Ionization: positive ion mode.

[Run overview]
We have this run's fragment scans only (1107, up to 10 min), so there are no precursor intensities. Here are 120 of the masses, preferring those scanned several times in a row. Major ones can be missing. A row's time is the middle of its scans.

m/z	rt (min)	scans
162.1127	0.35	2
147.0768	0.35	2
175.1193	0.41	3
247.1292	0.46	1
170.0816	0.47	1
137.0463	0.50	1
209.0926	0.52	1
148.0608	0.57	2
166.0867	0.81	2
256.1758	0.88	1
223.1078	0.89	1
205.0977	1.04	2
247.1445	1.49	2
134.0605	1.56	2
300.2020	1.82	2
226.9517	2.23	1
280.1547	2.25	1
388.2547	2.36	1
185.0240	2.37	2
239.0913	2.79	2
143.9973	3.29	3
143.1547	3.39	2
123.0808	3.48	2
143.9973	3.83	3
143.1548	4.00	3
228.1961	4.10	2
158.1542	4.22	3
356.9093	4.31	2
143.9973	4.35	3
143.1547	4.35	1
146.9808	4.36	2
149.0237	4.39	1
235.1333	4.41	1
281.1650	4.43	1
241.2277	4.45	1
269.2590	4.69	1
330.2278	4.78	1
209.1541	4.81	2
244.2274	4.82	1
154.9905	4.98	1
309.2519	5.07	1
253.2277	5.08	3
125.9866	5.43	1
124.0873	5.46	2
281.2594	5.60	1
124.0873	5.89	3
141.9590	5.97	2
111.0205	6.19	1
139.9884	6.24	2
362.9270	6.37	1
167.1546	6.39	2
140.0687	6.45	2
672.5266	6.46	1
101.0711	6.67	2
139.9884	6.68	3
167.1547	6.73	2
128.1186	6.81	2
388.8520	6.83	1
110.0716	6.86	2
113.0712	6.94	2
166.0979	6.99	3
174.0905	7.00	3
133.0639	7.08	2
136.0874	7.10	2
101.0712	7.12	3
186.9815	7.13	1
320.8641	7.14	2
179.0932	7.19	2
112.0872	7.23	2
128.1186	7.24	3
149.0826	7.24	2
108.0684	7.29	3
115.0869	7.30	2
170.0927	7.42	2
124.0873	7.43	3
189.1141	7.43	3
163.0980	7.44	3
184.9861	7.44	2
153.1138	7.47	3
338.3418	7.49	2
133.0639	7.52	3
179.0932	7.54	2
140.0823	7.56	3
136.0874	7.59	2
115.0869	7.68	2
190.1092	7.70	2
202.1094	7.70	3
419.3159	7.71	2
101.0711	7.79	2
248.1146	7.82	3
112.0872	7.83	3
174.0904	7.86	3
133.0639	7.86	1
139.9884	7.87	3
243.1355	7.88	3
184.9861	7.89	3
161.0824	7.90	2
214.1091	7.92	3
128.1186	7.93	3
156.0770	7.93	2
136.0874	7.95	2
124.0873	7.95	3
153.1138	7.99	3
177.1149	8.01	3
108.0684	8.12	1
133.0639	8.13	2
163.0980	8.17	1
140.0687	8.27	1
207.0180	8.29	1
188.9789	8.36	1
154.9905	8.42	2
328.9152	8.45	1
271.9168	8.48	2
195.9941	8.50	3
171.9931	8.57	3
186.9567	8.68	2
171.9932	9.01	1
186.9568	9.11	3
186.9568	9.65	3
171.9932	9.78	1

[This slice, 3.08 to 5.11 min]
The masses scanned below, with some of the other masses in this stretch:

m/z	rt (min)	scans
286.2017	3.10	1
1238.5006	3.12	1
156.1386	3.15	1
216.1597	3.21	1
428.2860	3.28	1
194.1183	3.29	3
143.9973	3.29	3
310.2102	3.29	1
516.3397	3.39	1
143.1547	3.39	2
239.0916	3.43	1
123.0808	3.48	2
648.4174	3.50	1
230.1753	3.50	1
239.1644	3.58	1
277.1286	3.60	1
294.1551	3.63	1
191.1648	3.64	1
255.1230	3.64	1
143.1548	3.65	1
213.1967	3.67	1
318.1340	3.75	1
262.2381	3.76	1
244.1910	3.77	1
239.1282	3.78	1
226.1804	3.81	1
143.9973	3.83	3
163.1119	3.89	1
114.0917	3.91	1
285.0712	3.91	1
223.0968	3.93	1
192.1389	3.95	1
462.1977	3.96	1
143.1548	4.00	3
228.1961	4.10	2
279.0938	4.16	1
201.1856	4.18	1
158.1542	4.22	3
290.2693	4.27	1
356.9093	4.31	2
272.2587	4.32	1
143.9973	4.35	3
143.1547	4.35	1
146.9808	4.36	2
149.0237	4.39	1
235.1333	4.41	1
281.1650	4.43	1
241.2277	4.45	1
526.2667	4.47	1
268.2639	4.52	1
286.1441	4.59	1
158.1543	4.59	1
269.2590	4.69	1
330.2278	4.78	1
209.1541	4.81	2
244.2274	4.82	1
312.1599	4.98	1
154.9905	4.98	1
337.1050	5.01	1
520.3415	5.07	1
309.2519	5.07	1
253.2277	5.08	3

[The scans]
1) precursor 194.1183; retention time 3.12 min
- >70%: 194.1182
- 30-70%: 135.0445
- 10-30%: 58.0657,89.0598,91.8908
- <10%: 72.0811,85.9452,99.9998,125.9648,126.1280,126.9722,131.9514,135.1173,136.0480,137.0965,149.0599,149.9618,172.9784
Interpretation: The ion is C11H16NO2+.
Candidates, with the chance of each:
  (3-carboxyphenyl)methyl-trimethylazanium, C[N+](C)(C)Cc1cccc(C(=O)O)c1 as [M]+ (0.22)
  (4-carboxyphenyl)methyl-trimethylazanium, C[N+](C)(C)Cc1ccc(C(=O)O)cc1 as [M]+ (0.17)
  1,3-Benzodioxolylbutanamine, CCC(N)Cc1ccc2c(c1)OCO2 as [M+H]+ (0.11)
  C[N+](C)(C)CC(=O)c1ccc(O)cc1 as [M]+ (in silico) (0.03)
  other (0.47)
Peaks:
  m/z 58.0657 C3H8N+
  m/z 72.0811 C4H10N+
  m/z 135.0445 C8H7O2+ (loss of C3H9N)
  m/z 135.1173 C10H15+ (loss of CHNO2)
  m/z 137.0965 C9H13O+ (loss of C2H3NO)
  m/z 149.0599 C9H9O2+ (loss of C2H7N)
  m/z 194.1182 precursor

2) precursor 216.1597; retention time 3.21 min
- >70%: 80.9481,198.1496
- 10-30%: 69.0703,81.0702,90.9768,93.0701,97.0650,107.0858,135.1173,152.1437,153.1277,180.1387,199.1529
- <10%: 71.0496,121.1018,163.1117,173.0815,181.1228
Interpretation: The ion is C11H22NO3+.
Peaks:
  m/z 69.0703 C5H9+
  m/z 71.0496 C4H7O+
  m/z 81.0702 C6H9+
  m/z 93.0701 C7H9+
  m/z 97.0650 C6H9O+
  m/z 107.0858 C8H11+
  m/z 121.1018 C9H13+
  m/z 135.1173 C10H15+
  m/z 152.1437 C10H18N+ (loss of CH2O2 + H2O)
  m/z 153.1277 C10H17O+ (loss of CH5NO2)
  m/z 163.1117 C11H15O+ (loss of 2 H2O + NH3)
  m/z 180.1387 C11H18NO+ (loss of 2 H2O)
  m/z 181.1228 C11H17O2+ (loss of H2O + NH3)
  m/z 198.1496 C11H20NO2+ (loss of H2O)

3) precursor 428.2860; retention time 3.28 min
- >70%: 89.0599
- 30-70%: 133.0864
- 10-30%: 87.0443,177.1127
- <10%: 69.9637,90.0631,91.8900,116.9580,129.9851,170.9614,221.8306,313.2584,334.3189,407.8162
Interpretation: C19H42NO9+; most likely C19H38O9 as [M+NH4]+. No structure assigned.
Candidates for C19H38O9 [M+NH4]+, with the chance of each:
  C=CCOCCOCCOCCOCCOCCOCCOCCOCCO (0.33)
  CC(C)(C)OC(=O)CCOCCOCCOCCOCCOCCOCCO (0.14)
  C=C(C)OCCOCCOCCOCCOCCOCCOCCOCCO (0.08)
  OCCOCCOCCOCCOCCOCCOCCOC1CCCCO1 (0.04)
  COC(=O)CCOCCOCCOCCOCCOCCOCCOC(C)C (0.03)
  other (0.38)
Peaks:
  m/z 87.0443 C4H7O2+
  m/z 89.0599 C4H9O2+
  m/z 133.0864 C6H13O3+
  m/z 177.1127 C8H17O4+

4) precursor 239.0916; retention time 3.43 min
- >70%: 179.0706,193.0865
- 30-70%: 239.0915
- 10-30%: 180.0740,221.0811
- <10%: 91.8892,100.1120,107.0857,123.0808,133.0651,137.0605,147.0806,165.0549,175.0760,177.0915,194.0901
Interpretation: C12H15O5+; most likely C12H14O5 as [M+H]+. No structure assigned.
Candidates for C12H14O5 [M+H]+, with the chance of each:
  3-carboxy-4-methyl-5-propylene-2-furanpropanoic acid, CC=Cc1oc(CCC(=O)O)c(C(=O)O)c1C (0.23)
  3,4-dimethyl-5-carboxyethyl-2-furanacrylic acid, Cc1c(C=CC(=O)O)oc(CCC(=O)O)c1C (0.05)
  other (0.72)
Peaks:
  m/z 179.0706 C10H11O3+ (loss of C2H4O2)
  m/z 193.0865 C11H13O3+ (loss of CH2O2)
  m/z 221.0811 C12H13O4+ (loss of H2O)
  m/z 239.0915 precursor

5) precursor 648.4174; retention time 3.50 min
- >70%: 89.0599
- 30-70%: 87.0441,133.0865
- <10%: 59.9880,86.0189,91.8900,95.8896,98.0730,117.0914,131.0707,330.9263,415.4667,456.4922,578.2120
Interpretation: C29H62NO14+; most likely C29H58O14 as [M+NH4]+. No structure assigned.
Candidates for C29H58O14 [M+NH4]+, with the chance of each:
  COC(=O)CCOCCOCCOCCOCCOCCOCCOCCOCCOCCOCCOCCOC(C)C (0.24)
  C=CCOCCOCCOCCOCCOCCOCCOCCOCCOCCOCCOCCOCCOCCO (0.20)
  CC(C)(C)OC(=O)CCOCCOCCOCCOCCOCCOCCOCCOCCOCCOCCOCCO (0.07)
  other (0.49)
Peaks:
  m/z 87.0441 C4H7O2+
  m/z 89.0599 C4H9O2+
  m/z 117.0914 C6H13O2+
  m/z 131.0707 C6H11O3+
  m/z 133.0865 C6H13O3+

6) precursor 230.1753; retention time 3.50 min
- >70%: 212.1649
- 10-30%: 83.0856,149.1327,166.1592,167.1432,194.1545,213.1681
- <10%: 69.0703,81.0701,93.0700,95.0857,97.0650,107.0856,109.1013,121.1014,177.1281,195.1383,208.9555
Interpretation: C12H24NO3+; most likely C12H23NO3 as [M+H]+. No structure assigned.
Candidates for C12H23NO3 [M+H]+, with the chance of each:
  12-amino-12-oxododecanoic acid, NC(=O)CCCCCCCCCCC(=O)O (in silico) (0.21)
  other (0.79)
Peaks:
  m/z 69.0703 C5H9+
  m/z 81.0701 C6H9+
  m/z 83.0856 C6H11+
  m/z 93.0700 C7H9+
  m/z 95.0857 C7H11+
  m/z 97.0650 C6H9O+
  m/z 107.0856 C8H11+
  m/z 109.1013 C8H13+
  m/z 121.1014 C9H13+
  m/z 149.1327 C11H17+
  m/z 166.1592 C11H20N+ (loss of CH2O2 + H2O)
  m/z 167.1432 C11H19O+ (loss of CH5NO2)
  m/z 177.1281 C12H17O+ (loss of 2 H2O + NH3)
  m/z 194.1545 C12H20NO+ (loss of 2 H2O)
  m/z 195.1383 C12H19O2+ (loss of H2O + NH3)
  m/z 212.1649 C12H22NO2+ (loss of H2O)

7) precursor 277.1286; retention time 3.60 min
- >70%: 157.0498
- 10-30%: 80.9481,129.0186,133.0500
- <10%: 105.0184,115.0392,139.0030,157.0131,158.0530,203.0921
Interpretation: Triethyl citrate, C12H20O7, [M+H]+, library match (level 2). SMILES C(=O)(CC(O)(CC(=O)OCC)C(=O)OCC)OCC.
Peaks:
  m/z 105.0184 C3H5O4+
  m/z 115.0392 C5H7O3+
  m/z 129.0186 C5H5O4+
  m/z 133.0500 C5H9O4+
  m/z 157.0498 C7H9O4+
  m/z 203.0921 C9H15O5+ (loss of C3H6O2)

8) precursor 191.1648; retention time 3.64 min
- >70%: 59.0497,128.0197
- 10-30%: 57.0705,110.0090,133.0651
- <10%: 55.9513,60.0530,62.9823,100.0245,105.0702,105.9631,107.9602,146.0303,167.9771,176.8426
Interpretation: C10H23O3+; most likely C10H22O3 as [M+H]+. No structure assigned. Class: Organooxygen compounds.
Candidates for C10H22O3 [M+H]+, with the chance of each:
  1-(1-butoxypropan-2-yloxy)propan-2-ol, CCCCOCC(C)OCC(C)O (0.27)
  2-(2-butoxypropoxy)propan-1-ol, CCCCOC(C)COC(C)CO (0.05)
  3-(3-butoxypropoxy)propan-1-ol, CCCCOCCCOCCCO (in silico) (0.03)
  1-(2-butoxypropoxy)propan-2-ol, CCCCOC(C)COCC(C)O (0.03)
  other (0.62)
Peaks:
  m/z 57.0705 C4H9+
  m/z 59.0497 C3H7O+

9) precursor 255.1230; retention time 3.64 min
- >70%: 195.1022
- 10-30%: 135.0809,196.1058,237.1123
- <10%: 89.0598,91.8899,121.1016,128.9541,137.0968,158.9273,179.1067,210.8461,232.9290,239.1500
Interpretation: C13H19O5+; most likely C13H18O5 as [M+H]+. No structure assigned.
Candidates for C13H18O5 [M+H]+, with the chance of each:
  3,4-dimethyl-5-carboxyethyl-2-furanbutanoic acid, Cc1c(CCCC(=O)O)oc(CCC(=O)O)c1C (0.49)
  4-methyl-5-carboxyethyl-2-furanpentanoic acid, Cc1cc(CCCCC(=O)O)oc1CCC(=O)O (0.11)
  other (0.40)
Peaks:
  m/z 89.0598 C4H9O2+
  m/z 121.1016 C9H13+
  m/z 135.0809 C9H11O+
  m/z 137.0968 C9H13O+
  m/z 179.1067 C11H15O2+ (loss of C2H4O3)
  m/z 195.1022 C11H15O3+ (loss of C2H4O2)
  m/z 237.1123 C13H17O4+ (loss of H2O)

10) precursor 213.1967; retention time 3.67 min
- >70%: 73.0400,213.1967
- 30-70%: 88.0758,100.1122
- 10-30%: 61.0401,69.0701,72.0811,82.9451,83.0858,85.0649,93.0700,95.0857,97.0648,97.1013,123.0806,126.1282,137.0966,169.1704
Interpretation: C12H25N2O+; most likely C12H24N2O as [M+H]+. No structure assigned.
Candidates for C12H24N2O [M+H]+, with the chance of each:
  C=CCCCCCCCCCNC(N)=O (in silico) (0.12)
  other (0.88)
Peaks:
  m/z 69.0701 C5H9+
  m/z 72.0811 C4H10N+
  m/z 73.0400 C2H5N2O+
  m/z 83.0858 C6H11+
  m/z 85.0649 C5H9O+
  m/z 88.0758 C4H10NO+
  m/z 93.0700 C7H9+
  m/z 95.0857 C7H11+
  m/z 97.0648 C6H9O+
  m/z 97.1013 C7H13+
  m/z 100.1122 C6H14N+
  m/z 126.1282 C8H16N+ (loss of C4H9NO)
  m/z 169.1704 C10H21N2+ (loss of C2H4O)
  m/z 213.1967 precursor

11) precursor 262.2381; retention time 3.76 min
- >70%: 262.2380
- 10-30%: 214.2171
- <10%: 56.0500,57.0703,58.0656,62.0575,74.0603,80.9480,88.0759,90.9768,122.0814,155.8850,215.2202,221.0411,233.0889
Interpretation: The ion is C14H32NO3+. Class: Organonitrogen compounds.
Candidates for C14H32NO3 [M]+, with the chance of each:
  CCCCCCCCCC[N+](O)(CCO)CCO (in silico) (0.15)
  other (0.85)
Peaks:
  m/z 56.0500 C3H6N+
  m/z 57.0703 C4H9+
  m/z 58.0656 C3H8N+
  m/z 74.0603 C3H8NO+
  m/z 88.0759 C4H10NO+
  m/z 122.0814 C4H12NO3+
  m/z 214.2171 C13H28NO+ (loss of CH4O2)
  m/z 262.2380 precursor

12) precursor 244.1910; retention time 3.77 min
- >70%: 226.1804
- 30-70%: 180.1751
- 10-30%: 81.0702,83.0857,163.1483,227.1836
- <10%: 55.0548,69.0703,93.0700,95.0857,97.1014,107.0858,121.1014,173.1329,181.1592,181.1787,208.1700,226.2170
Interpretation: C13H26NO3+; most likely C13H25NO3 as [M+H]+. No structure assigned.
Candidates for C13H25NO3 [M+H]+, with the chance of each:
  13-amino-13-oxotridecanoic acid, NC(=O)CCCCCCCCCCCC(=O)O (in silico) (0.21)
  other (0.79)
Peaks:
  m/z 55.0548 C4H7+
  m/z 69.0703 C5H9+
  m/z 81.0702 C6H9+
  m/z 83.0857 C6H11+
  m/z 93.0700 C7H9+
  m/z 95.0857 C7H11+
  m/z 97.1014 C7H13+
  m/z 107.0858 C8H11+
  m/z 121.1014 C9H13+
  m/z 163.1483 C12H19+
  m/z 173.1329 C13H17+
  m/z 180.1751 C12H22N+ (loss of CH2O2 + H2O)
  m/z 181.1592 C12H21O+ (loss of CH5NO2)
  m/z 208.1700 C13H22NO+ (loss of 2 H2O)
  m/z 226.1804 C13H24NO2+ (loss of H2O)

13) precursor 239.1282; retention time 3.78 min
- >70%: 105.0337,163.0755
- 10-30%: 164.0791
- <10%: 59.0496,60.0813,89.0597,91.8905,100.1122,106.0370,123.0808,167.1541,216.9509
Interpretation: C13H19O4+; most likely C13H18O4 as [M+H]+. No structure assigned.
Candidates for C13H18O4 [M+H]+, with the chance of each:
  2-[2-(2-methoxyethoxy)ethoxy]-1-phenylethanone, COCCOCCOCC(=O)c1ccccc1 (0.14)
  1-(2-hydroxypropoxy)propan-2-yl benzoate, CC(O)COCC(C)OC(=O)c1ccccc1 (0.09)
  other (0.77)
Peaks:
  m/z 59.0496 C3H7O+
  m/z 105.0337 C7H5O+
  m/z 163.0755 C10H11O2+ (loss of C3H8O2)

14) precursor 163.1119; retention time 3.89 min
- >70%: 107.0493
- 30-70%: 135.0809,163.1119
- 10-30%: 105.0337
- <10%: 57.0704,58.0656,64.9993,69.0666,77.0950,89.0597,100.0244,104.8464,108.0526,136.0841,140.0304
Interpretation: The ion is C11H15O+.
Candidates for C11H16O2 [M+H-H2O]+, with the chance of each:
  1-(4-ethoxyphenyl)propan-1-ol, CCOc1ccc(C(O)CC)cc1 (0.18)
  other (0.82)
Peaks:
  m/z 105.0337 C7H5O+ (loss of C4H10)
  m/z 107.0493 C7H7O+ (loss of C4H8)
  m/z 135.0809 C9H11O+ (loss of C2H4)
  m/z 163.1119 precursor

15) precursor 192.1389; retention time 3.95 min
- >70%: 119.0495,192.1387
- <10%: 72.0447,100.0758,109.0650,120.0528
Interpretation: The ion is C12H18NO+. Class: Benzene and substituted derivatives.
Peaks:
  m/z 100.0758 C5H10NO+ (loss of C7H8)
  m/z 119.0495 C8H7O+ (loss of C4H11N)
  m/z 192.1387 precursor

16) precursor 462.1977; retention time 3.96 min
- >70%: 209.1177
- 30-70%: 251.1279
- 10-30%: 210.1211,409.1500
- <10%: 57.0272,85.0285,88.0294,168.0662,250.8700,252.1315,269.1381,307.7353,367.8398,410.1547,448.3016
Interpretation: C20H32NO11+; most likely C20H28O11 as [M+NH4]+. No structure assigned.
Peaks:
  m/z 85.0285 C4H5O2+
  m/z 168.0662 C8H10NO3+
  m/z 209.1177 C12H17O3+
  m/z 251.1279 C14H19O4+
  m/z 269.1381 C14H21O5+
  m/z 409.1500 C20H25O9+ (loss of 2 H2O + NH3)

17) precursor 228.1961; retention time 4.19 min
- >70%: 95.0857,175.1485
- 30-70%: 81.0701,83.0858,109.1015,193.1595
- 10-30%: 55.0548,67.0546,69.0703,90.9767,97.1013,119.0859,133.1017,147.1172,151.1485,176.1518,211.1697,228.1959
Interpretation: The ion is C13H26NO2+.
Peaks:
  m/z 55.0548 C4H7+
  m/z 67.0546 C5H7+
  m/z 69.0703 C5H9+
  m/z 81.0701 C6H9+
  m/z 83.0858 C6H11+
  m/z 95.0857 C7H11+
  m/z 97.1013 C7H13+
  m/z 109.1015 C8H13+
  m/z 119.0859 C9H11+
  m/z 133.1017 C10H13+
  m/z 147.1172 C11H15+
  m/z 151.1485 C11H19+ (loss of C2H7NO2)
  m/z 175.1485 C13H19+ (loss of 2 H2O + NH3)
  m/z 193.1595 C13H21O+ (loss of H2O + NH3)
  m/z 211.1697 C13H23O2+ (loss of NH3)
  m/z 228.1959 precursor

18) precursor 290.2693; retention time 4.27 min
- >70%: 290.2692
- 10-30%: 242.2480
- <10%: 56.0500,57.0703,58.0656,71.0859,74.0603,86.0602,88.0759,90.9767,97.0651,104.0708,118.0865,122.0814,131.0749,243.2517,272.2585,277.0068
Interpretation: The ion is C16H36NO3+. Class: Organonitrogen compounds.
Peaks:
  m/z 56.0500 C3H6N+
  m/z 57.0703 C4H9+
  m/z 58.0656 C3H8N+
  m/z 71.0859 C5H11+
  m/z 74.0603 C3H8NO+
  m/z 86.0602 C4H8NO+
  m/z 88.0759 C4H10NO+
  m/z 118.0865 C5H12NO2+
  m/z 122.0814 C4H12NO3+
  m/z 242.2480 C15H32NO+ (loss of CH4O2)
  m/z 272.2585 C16H34NO2+ (loss of H2O)
  m/z 290.2692 precursor

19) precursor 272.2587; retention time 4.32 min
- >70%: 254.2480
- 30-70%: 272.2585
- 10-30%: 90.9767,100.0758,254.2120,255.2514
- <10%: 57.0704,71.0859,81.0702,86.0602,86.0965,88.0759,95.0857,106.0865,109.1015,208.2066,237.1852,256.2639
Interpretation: C16H34NO2+; most likely C16H33NO2 as [M+H]+. No structure assigned.
Candidates for C16H33NO2 [M+H]+, with the chance of each:
  CCCCCCCCCCCCN1CCOC(O)C1 (in silico) (0.11)
  other (0.89)
Peaks:
  m/z 100.0758 C5H10NO+
  m/z 254.2480 C16H32NO+ (loss of H2O)
  m/z 272.2585 precursor

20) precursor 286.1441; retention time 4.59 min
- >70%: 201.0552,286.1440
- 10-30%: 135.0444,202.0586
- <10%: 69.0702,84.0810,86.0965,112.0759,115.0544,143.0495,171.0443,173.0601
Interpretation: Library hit: Piperine; C17H19NO3; [M+H]+; O=C(C=CC=Cc1ccc2c(c1)OCO2)N1CCCCC1. Belongs to Alkaloids and derivatives.
Peaks:
  m/z 84.0810 C5H10N+ tetrahydropyridinium (piperidine type)
  m/z 86.0965 C5H12N+
  m/z 112.0759 C6H10NO+
  m/z 115.0544 C9H7+
  m/z 135.0444 C8H7O2+
  m/z 143.0495 C10H7O+
  m/z 171.0443 C11H7O2+
  m/z 173.0601 C11H9O2+
  m/z 201.0552 C12H9O3+ (loss of C5H11N)
  m/z 286.1440 precursor

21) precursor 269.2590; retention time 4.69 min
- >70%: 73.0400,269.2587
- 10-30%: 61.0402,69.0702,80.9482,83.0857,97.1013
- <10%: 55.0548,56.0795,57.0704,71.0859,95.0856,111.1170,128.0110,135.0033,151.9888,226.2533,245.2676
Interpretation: C16H33N2O+; most likely C16H32N2O as [M+H]+. No structure assigned.
Peaks:
  m/z 55.0548 C4H7+
  m/z 57.0704 C4H9+
  m/z 69.0702 C5H9+
  m/z 71.0859 C5H11+
  m/z 73.0400 C2H5N2O+
  m/z 83.0857 C6H11+
  m/z 95.0856 C7H11+
  m/z 97.1013 C7H13+
  m/z 111.1170 C8H15+
  m/z 226.2533 C15H32N+ (loss of HNCO)
  m/z 269.2587 precursor

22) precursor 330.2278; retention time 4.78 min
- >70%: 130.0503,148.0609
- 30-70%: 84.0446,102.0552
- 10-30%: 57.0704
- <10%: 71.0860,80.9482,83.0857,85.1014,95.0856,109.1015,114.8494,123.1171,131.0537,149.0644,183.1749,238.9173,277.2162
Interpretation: Neutral formula C17H31NO5 ([M+H]+); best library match glutamate dodecanoic acid, SMILES CCCCCCCCCCCC(=O)NC(CCC(=O)O)C(=O)O. Chain isomers are possible.
Peaks:
  m/z 57.0704 C4H9+
  m/z 71.0860 C5H11+
  m/z 83.0857 C6H11+
  m/z 84.0446 C4H6NO+
  m/z 85.1014 C6H13+
  m/z 95.0856 C7H11+
  m/z 102.0552 C4H8NO2+
  m/z 109.1015 C8H13+
  m/z 123.1171 C9H15+
  m/z 130.0503 C5H8NO3+
  m/z 148.0609 C5H10NO4+
  m/z 183.1749 C12H23O+

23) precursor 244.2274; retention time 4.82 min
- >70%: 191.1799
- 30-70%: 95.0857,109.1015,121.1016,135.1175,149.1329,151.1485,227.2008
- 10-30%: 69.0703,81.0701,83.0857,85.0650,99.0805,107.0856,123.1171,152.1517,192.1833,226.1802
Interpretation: The ion is C14H30NO2+.
Peaks:
  m/z 69.0703 C5H9+
  m/z 81.0701 C6H9+
  m/z 83.0857 C6H11+
  m/z 85.0650 C5H9O+
  m/z 95.0857 C7H11+
  m/z 99.0805 C6H11O+
  m/z 107.0856 C8H11+
  m/z 109.1015 C8H13+
  m/z 121.1016 C9H13+
  m/z 123.1171 C9H15+
  m/z 149.1329 C11H17+
  m/z 151.1485 C11H19+
  m/z 191.1799 C14H23+ (loss of 2 H2O + NH3)
  m/z 227.2008 C14H27O2+ (loss of NH3)

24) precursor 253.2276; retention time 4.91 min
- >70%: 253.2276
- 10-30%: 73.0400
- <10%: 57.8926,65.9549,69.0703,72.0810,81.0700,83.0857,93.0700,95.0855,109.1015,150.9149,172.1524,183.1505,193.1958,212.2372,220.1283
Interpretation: The ion is C15H29N2O+.
Peaks:
  m/z 69.0703 C5H9+
  m/z 72.0810 C4H10N+
  m/z 73.0400 C2H5N2O+
  m/z 81.0700 C6H9+
  m/z 83.0857 C6H11+
  m/z 93.0700 C7H9+
  m/z 95.0855 C7H11+
  m/z 109.1015 C8H13+
  m/z 183.1505 C10H19N2O+ (loss of C5H10)
  m/z 193.1958 C14H25+ (loss of CH4N2O)
  m/z 253.2276 precursor

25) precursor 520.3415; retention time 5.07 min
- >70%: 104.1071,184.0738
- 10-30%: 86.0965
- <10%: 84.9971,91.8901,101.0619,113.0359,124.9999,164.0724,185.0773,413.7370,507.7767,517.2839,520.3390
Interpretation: lysophosphatidylcholine; LPC 18:2; C26H50NO7P; [M+H]+. The chain is known only by its carbons and double bonds.
Peaks:
  m/z 86.0965 C5H12N+
  m/z 104.1071 C5H14NO+
  m/z 124.9999 C2H6O4P+
  m/z 184.0738 C5H15NO4P+
  m/z 520.3390 precursor

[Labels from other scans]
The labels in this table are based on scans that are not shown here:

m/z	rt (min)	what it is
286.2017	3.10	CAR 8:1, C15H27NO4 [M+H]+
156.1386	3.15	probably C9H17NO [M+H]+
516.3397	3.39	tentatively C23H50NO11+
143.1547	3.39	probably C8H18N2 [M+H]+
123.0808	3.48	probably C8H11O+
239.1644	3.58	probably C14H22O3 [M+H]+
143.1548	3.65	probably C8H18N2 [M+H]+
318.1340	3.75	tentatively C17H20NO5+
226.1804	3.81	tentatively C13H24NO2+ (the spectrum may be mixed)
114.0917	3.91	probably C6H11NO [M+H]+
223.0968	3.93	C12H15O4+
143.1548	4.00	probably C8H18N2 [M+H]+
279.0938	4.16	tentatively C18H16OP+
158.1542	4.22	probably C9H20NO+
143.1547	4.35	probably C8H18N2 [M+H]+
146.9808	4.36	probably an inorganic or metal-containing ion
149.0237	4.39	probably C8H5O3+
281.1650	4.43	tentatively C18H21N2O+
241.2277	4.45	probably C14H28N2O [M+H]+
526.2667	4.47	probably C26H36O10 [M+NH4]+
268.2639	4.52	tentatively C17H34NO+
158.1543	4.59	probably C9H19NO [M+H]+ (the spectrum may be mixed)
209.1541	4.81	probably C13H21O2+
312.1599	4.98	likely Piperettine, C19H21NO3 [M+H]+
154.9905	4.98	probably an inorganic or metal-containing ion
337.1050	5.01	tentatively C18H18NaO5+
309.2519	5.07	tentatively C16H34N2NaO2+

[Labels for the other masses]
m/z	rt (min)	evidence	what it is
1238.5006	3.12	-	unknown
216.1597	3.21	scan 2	C11H22NO3+
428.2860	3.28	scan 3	probably C19H38O9 [M+NH4]+
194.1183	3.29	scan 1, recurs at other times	C11H16NO2+ (perhaps background, or a peak's tail)
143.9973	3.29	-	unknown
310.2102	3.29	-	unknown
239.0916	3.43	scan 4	probably C12H14O5 [M+H]+
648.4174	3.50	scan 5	probably C29H58O14 [M+NH4]+
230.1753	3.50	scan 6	probably C12H23NO3 [M+H]+
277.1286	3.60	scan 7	putatively Triethyl citrate, C12H20O7 [M+H]+, usually a lab contaminant
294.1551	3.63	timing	probably [M+NH4]+ of the molecule that gives 277.1286 (putatively Triethyl citrate), usually a lab contaminant
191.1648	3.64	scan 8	probably C10H22O3 [M+H]+
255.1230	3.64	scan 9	probably C13H18O5 [M+H]+
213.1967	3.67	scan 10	probably C12H24N2O [M+H]+
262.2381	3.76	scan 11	C14H32NO3+
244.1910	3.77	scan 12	probably C13H25NO3 [M+H]+
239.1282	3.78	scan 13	probably C13H18O4 [M+H]+
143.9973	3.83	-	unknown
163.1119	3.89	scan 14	C11H15O+
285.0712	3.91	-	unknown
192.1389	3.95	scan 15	C12H18NO+
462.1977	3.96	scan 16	probably C20H28O11 [M+NH4]+
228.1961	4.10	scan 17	C13H26NO2+
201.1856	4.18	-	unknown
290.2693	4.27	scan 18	C16H36NO3+
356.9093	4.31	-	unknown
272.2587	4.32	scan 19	probably C16H33NO2 [M+H]+
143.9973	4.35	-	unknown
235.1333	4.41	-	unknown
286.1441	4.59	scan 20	putatively Piperine, C17H19NO3 [M+H]+
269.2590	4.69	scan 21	probably C16H32N2O [M+H]+
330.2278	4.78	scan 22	putatively glutamate dodecanoic acid or an isomer, C17H31NO5 [M+H]+
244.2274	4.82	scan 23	C14H30NO2+
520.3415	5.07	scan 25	LPC 18:2, C26H50NO7P [M+H]+
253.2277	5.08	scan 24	C15H29N2O+

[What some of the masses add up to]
- At 3.60 min, 2 masses probably come from one molecule, putatively Triethyl citrate (C12H20O7), usually a lab contaminant: 277.1286 [M+H]+ and 294.1551 [M+NH4]+.